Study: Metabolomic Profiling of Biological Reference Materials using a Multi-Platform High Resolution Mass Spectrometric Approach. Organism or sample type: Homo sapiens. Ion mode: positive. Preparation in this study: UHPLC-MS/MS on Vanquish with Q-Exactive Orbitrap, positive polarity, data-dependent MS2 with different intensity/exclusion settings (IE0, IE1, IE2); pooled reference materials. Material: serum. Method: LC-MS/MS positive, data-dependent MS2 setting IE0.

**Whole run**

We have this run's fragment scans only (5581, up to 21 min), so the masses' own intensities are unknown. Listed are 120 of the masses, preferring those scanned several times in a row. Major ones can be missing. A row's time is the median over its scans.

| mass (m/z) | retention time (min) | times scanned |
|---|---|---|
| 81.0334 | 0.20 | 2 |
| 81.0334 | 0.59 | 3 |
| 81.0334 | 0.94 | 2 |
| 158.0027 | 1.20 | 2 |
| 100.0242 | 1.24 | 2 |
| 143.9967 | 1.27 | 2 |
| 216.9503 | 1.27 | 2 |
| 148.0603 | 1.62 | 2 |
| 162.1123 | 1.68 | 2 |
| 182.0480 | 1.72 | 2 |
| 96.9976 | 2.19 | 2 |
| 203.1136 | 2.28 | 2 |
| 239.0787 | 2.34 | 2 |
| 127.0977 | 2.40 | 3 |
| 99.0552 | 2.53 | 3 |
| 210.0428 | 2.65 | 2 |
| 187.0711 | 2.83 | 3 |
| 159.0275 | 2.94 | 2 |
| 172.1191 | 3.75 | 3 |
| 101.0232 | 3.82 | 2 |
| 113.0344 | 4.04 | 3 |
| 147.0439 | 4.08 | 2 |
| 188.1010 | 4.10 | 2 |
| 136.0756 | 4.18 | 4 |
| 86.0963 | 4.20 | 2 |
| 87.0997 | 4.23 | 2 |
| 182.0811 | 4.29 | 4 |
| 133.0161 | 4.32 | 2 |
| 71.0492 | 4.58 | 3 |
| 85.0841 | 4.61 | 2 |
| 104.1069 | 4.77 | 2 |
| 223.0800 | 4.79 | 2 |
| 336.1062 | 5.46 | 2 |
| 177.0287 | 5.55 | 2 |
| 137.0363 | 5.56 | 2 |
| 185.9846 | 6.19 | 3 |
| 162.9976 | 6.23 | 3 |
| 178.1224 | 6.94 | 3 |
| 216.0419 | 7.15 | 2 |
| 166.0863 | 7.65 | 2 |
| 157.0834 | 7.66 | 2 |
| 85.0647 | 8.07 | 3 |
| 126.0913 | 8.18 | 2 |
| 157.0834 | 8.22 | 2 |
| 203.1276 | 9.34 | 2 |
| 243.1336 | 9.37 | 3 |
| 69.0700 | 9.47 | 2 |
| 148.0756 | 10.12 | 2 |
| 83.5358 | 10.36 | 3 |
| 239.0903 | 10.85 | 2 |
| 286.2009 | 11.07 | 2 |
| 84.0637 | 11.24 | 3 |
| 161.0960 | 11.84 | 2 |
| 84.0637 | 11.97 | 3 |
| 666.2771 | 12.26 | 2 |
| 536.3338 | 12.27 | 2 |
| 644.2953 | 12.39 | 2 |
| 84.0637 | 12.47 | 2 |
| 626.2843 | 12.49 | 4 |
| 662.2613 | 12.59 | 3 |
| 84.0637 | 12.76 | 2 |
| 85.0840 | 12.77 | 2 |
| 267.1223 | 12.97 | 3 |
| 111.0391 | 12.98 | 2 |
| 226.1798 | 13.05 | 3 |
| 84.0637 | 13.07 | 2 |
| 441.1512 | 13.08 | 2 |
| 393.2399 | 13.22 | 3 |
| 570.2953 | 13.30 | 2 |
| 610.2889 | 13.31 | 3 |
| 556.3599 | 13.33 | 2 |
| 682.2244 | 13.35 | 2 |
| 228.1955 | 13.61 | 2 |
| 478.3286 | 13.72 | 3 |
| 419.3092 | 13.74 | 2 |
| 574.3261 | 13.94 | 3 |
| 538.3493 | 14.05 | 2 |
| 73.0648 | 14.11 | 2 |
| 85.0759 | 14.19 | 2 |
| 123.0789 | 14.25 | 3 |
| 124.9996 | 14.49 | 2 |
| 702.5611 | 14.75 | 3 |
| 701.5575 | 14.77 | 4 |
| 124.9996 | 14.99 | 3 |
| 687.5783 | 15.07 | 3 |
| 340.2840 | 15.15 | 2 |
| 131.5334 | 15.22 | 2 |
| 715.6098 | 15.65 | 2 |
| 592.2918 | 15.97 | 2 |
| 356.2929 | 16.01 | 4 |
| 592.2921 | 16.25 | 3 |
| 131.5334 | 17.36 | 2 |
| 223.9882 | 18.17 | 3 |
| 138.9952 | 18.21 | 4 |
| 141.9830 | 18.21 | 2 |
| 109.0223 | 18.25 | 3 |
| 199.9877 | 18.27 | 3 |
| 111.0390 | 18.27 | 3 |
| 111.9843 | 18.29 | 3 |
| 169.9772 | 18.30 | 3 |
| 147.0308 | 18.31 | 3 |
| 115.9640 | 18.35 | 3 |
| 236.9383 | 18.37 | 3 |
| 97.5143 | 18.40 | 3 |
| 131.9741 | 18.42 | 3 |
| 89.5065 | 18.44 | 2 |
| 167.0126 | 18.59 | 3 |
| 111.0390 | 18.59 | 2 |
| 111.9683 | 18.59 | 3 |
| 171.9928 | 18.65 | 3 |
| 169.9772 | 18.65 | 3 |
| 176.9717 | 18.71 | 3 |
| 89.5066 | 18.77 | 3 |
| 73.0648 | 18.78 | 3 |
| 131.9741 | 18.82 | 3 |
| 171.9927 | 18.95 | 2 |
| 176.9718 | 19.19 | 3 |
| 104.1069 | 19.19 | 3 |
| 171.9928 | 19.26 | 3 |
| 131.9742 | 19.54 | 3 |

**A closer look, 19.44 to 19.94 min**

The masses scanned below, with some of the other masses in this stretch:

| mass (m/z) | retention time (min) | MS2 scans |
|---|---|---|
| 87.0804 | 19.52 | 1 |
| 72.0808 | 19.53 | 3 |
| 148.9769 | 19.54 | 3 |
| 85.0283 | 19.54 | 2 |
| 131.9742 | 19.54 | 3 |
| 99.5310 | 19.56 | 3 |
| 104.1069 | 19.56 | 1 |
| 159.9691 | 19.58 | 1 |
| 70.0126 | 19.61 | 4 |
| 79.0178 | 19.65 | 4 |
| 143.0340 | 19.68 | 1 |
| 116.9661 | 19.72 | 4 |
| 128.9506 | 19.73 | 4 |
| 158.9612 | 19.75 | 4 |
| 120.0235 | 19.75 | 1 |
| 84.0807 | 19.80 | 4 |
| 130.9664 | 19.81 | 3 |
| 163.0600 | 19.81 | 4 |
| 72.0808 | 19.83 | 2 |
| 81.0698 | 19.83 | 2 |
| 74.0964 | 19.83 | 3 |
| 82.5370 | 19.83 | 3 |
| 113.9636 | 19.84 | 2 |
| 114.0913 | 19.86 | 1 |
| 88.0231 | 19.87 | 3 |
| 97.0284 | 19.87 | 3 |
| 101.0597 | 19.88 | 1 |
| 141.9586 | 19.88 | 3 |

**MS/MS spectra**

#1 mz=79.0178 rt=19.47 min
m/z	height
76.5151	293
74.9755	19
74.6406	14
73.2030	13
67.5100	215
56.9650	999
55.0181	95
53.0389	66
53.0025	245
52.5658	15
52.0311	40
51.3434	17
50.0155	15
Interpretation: Ion formula C5H3O+; adduct and structure open. Possibly formed in the source. Much of the strong signal is not assigned to this ion.

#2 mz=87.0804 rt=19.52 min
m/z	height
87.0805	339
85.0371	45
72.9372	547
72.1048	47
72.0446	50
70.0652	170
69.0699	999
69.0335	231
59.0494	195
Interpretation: Neutral losses: H2O to 69.0699, C2H4 to 59.0494. Low-mass fragments fit 69.0699 C5H9+, 59.0494 C3H7O+.

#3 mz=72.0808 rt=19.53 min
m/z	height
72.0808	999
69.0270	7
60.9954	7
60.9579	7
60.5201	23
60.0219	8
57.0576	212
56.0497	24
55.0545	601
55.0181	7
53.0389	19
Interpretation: Ion C4H10N+, likely [M+H]+ of C4H9N; structure open.
Annotated peaks:
  m/z 55.0545 C4H7+ (NH3 lost)
  m/z 56.0497 C3H6N+ (CH4 lost)
  m/z 72.0808 C4H10N+ precursor
Candidates, with the chance of each:
  Pyrrolidine, C1CCNC1 as [M+H]+ 0.12
  1-amino-2-methylpropan-2-ol, CC(C)(O)CN as [M+H-H2O]+ 0.05
  not listed 0.83

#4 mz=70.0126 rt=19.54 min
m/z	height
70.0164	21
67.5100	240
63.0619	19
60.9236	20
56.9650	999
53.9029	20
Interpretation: Likely inorganic or metal-containing ion. This scan alone may not settle the call.

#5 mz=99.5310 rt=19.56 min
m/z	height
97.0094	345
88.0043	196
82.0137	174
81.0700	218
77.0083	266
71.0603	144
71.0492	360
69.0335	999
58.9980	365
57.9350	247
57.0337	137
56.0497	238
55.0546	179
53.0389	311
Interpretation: Not annotated.

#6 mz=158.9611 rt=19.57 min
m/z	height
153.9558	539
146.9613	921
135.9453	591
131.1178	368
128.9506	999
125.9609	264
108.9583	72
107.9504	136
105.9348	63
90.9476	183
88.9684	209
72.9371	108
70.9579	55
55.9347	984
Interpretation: Likely inorganic or metal-containing ion.

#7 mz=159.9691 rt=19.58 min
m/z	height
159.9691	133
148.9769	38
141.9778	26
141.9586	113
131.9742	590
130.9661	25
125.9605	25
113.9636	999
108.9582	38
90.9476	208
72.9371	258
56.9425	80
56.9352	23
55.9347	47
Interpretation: Likely inorganic or metal-containing ion.

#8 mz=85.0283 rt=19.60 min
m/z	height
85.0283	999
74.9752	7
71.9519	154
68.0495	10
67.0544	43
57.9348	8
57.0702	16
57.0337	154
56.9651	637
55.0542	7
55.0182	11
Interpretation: Ion C4H5O2+, likely [M+H]+ of C4H4O2; structure open.

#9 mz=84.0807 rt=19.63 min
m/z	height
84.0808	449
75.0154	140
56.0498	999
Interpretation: Ion C5H10N+, likely [M+H]+ of C5H9N; structure open. This scan alone may not settle the call.
Annotated peaks:
  m/z 56.0498 C3H6N+ (C2H4 lost)
  m/z 84.0808 C5H10N+ precursor

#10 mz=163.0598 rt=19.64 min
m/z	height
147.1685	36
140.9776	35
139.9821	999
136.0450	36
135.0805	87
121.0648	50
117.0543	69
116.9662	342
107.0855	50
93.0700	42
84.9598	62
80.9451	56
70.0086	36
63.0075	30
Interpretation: Ion formula C6H11O5+; adduct and structure open. This ion alone may not settle the call. Much of the strong signal is not assigned to this ion.

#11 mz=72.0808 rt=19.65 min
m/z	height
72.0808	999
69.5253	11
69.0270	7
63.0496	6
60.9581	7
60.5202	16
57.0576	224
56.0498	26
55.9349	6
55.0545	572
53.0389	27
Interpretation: Ion C4H10N+, likely [M+H]+ of C4H9N; structure open.
Annotated peaks:
  m/z 55.0545 C4H7+ (NH3 lost)
  m/z 56.0498 C3H6N+ (CH4 lost)
  m/z 72.0808 C4H10N+ precursor
Candidates, with the chance of each:
  Pyrrolidine, C1CCNC1 as [M+H]+ 0.25
  1-amino-2-methylpropan-2-ol, CC(C)(O)CN as [M+H-H2O]+ 0.05
  not listed 0.70

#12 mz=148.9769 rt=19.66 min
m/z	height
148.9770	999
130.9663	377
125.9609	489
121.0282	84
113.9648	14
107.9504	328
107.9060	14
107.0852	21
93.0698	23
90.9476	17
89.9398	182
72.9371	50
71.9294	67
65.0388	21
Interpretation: Likely inorganic or metal-containing ion.

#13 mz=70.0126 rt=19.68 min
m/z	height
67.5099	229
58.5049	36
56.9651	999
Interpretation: Likely inorganic or metal-containing ion. This scan alone may not settle the call.

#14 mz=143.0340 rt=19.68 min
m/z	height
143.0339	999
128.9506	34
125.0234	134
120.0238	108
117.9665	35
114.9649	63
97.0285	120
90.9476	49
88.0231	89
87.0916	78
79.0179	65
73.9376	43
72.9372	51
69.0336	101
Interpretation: Ion C6H7O4+, likely [M+H]+ of C6H6O4; structure open.

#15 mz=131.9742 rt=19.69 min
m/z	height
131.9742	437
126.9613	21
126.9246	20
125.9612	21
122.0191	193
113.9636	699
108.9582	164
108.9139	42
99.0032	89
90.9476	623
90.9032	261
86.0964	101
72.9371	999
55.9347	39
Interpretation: Likely inorganic or metal-containing ion.

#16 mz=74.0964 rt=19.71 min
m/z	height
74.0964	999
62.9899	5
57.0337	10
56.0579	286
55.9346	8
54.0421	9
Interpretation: Ion formula C4H12N+; adduct and structure open.

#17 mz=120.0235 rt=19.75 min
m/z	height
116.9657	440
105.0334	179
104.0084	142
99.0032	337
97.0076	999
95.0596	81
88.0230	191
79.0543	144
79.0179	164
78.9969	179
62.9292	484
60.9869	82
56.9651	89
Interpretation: Not annotated.

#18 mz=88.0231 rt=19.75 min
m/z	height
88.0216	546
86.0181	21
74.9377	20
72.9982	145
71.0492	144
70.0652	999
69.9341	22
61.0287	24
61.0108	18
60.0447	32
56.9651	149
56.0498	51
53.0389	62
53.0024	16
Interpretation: Low-mass fragments fit 56.0498 C3H6N+.

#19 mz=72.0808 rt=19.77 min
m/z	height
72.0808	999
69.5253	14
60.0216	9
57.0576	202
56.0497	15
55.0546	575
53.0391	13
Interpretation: Ion C4H10N+, likely [M+H]+ of C4H9N; structure open.
Annotated peaks:
  m/z 55.0546 C4H7+ (NH3 lost)
  m/z 72.0808 C4H10N+ precursor
Candidates, with the chance of each:
  Pyrrolidine, C1CCNC1 as [M+H]+ 0.25
  1-amino-2-methylpropan-2-ol, CC(C)(O)CN as [M+H-H2O]+ 0.05
  not listed 0.70

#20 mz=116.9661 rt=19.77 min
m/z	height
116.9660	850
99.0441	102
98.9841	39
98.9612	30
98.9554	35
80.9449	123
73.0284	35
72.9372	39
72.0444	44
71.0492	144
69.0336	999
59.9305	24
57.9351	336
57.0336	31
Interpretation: Likely inorganic or metal-containing ion.

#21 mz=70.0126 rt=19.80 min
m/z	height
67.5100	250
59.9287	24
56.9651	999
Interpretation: Likely inorganic or metal-containing ion. This scan alone may not settle the call.

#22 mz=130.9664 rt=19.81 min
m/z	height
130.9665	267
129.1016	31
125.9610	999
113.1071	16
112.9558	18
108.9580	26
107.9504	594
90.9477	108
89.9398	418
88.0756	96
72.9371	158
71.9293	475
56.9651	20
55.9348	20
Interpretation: Likely inorganic or metal-containing ion.

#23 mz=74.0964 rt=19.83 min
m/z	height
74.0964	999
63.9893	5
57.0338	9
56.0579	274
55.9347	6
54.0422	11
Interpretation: Ion formula C4H12N+; adduct and structure open.

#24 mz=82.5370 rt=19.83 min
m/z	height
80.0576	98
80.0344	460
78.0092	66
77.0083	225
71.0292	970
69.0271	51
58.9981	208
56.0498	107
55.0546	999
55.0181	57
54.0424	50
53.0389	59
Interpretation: No confident match or formula.

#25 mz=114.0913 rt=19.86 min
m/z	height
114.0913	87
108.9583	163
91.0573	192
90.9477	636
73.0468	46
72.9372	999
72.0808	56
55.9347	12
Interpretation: Best ion formula, uncertain: C6H12NO+. Much of the strong signal is not assigned to this ion.

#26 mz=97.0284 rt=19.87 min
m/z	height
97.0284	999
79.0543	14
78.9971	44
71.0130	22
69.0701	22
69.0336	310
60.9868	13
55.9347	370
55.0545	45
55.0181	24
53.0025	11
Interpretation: Best ion formula, uncertain: C5H5O2+.

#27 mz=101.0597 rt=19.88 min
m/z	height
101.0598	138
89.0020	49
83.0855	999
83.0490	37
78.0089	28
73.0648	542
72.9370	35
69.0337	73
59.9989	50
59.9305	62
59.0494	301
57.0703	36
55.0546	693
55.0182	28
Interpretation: Ion C5H9O2+, likely [M+H]+ of C5H8O2; structure open.
Annotated peaks:
  m/z 55.0546 C4H7+ (CH2O2 lost)
  m/z 59.0494 C3H7O+ (C2H2O lost)
  m/z 69.0337 C4H5O+ (CH4O lost)
  m/z 73.0648 C4H9O+ (CO lost)
  m/z 101.0598 C5H9O2+ precursor
Candidates for C5H8O2 [M+H]+, with the chance of each:
  Methyl methacrylate, C=C(C)C(=O)OC 0.20
  Tiglic acid, CC=C(C)C(=O)O 0.05
  not listed 0.75

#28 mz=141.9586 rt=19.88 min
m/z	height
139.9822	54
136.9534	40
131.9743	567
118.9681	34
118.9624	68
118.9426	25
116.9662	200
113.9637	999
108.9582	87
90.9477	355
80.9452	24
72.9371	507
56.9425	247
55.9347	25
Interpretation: Likely inorganic or metal-containing ion.

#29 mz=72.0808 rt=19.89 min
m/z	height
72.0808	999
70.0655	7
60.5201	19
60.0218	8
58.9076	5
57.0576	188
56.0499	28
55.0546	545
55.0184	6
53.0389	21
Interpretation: Ion C4H10N+, likely [M+H]+ of C4H9N; structure open.
Annotated peaks:
  m/z 55.0546 C4H7+ (NH3 lost)
  m/z 56.0499 C3H6N+ (CH4 lost)
  m/z 72.0808 C4H10N+ precursor
Candidates, with the chance of each:
  Pyrrolidine, C1CCNC1 as [M+H]+ 0.25
  1-amino-2-methylpropan-2-ol, CC(C)(O)CN as [M+H-H2O]+ 0.05
  not listed 0.70

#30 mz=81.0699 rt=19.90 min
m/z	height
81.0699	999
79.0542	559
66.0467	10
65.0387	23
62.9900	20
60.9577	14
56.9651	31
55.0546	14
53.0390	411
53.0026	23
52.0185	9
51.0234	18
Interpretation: Ion formula C6H9+; adduct and structure open.

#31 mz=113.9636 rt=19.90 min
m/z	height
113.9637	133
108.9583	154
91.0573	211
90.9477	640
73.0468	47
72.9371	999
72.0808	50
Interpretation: Probably not a sample metabolite as such: iron adduct ion, FeC2H4NO+.

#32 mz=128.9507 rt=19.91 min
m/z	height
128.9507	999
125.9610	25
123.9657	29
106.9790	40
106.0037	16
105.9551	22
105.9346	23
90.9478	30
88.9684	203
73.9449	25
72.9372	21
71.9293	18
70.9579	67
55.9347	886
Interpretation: Likely inorganic or metal-containing ion.

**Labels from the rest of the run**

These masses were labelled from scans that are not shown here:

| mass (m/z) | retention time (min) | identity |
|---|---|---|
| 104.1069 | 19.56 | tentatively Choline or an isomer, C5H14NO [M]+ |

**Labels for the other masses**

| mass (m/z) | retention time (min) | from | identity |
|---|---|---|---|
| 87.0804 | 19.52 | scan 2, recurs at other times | not assigned (perhaps background, or a peak's tail) |
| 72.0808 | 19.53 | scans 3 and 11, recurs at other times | probably C4H9N [M+H]+ (perhaps background, or a peak's tail) |
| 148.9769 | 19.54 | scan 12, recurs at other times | probably an inorganic or metal-containing ion (perhaps background, or a peak's tail) |
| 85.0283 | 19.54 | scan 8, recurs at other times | probably C4H4O2 [M+H]+ (perhaps background, or a peak's tail) |
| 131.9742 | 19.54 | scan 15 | probably an inorganic or metal-containing ion |
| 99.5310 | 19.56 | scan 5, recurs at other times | not assigned (perhaps background, or a peak's tail) |
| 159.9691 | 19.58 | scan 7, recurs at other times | probably an inorganic or metal-containing ion (perhaps background, or a peak's tail) |
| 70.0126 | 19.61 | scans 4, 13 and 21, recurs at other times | probably an inorganic or metal-containing ion (perhaps background, or a peak's tail) |
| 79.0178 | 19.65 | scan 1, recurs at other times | probably C5H3O+ (the spectrum may be mixed) (perhaps background, or a peak's tail) |
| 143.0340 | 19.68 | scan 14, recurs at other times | probably C6H6O4 [M+H]+ (perhaps background, or a peak's tail) |
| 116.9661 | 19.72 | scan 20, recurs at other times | probably an inorganic or metal-containing ion (perhaps background, or a peak's tail) |
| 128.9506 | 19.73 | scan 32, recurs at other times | probably an inorganic or metal-containing ion (perhaps background, or a peak's tail) |
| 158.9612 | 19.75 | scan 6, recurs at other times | probably an inorganic or metal-containing ion (perhaps background, or a peak's tail) |
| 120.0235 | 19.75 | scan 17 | not assigned |
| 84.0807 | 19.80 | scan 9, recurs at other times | probably C5H9N [M+H]+ (perhaps background, or a peak's tail) |
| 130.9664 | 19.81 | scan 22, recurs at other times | probably an inorganic or metal-containing ion (perhaps background, or a peak's tail) |
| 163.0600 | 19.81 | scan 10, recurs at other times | probably C6H11O5+ (the spectrum may be mixed) (perhaps background, or a peak's tail) |
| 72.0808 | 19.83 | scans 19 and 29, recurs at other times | probably C4H9N [M+H]+ (perhaps background, or a peak's tail) |
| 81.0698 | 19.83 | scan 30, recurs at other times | probably C6H9+ (perhaps background, or a peak's tail) |
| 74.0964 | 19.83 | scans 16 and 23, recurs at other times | probably C4H12N+ (perhaps background, or a peak's tail) |
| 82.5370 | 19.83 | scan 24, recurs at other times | not assigned (perhaps background, or a peak's tail) |
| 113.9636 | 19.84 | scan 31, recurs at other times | probably an iron adduct ion (perhaps background, or a peak's tail) |
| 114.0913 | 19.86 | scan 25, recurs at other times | tentatively C6H12NO+ (the spectrum may be mixed) (perhaps background, or a peak's tail) |
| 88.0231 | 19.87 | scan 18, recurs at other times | not assigned (perhaps background, or a peak's tail) |
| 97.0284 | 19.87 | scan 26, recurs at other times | tentatively C5H5O2+ (perhaps background, or a peak's tail) |
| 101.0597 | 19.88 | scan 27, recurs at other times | probably C5H8O2 [M+H]+ (perhaps background, or a peak's tail) |
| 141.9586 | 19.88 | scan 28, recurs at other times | probably an inorganic or metal-containing ion (perhaps background, or a peak's tail) |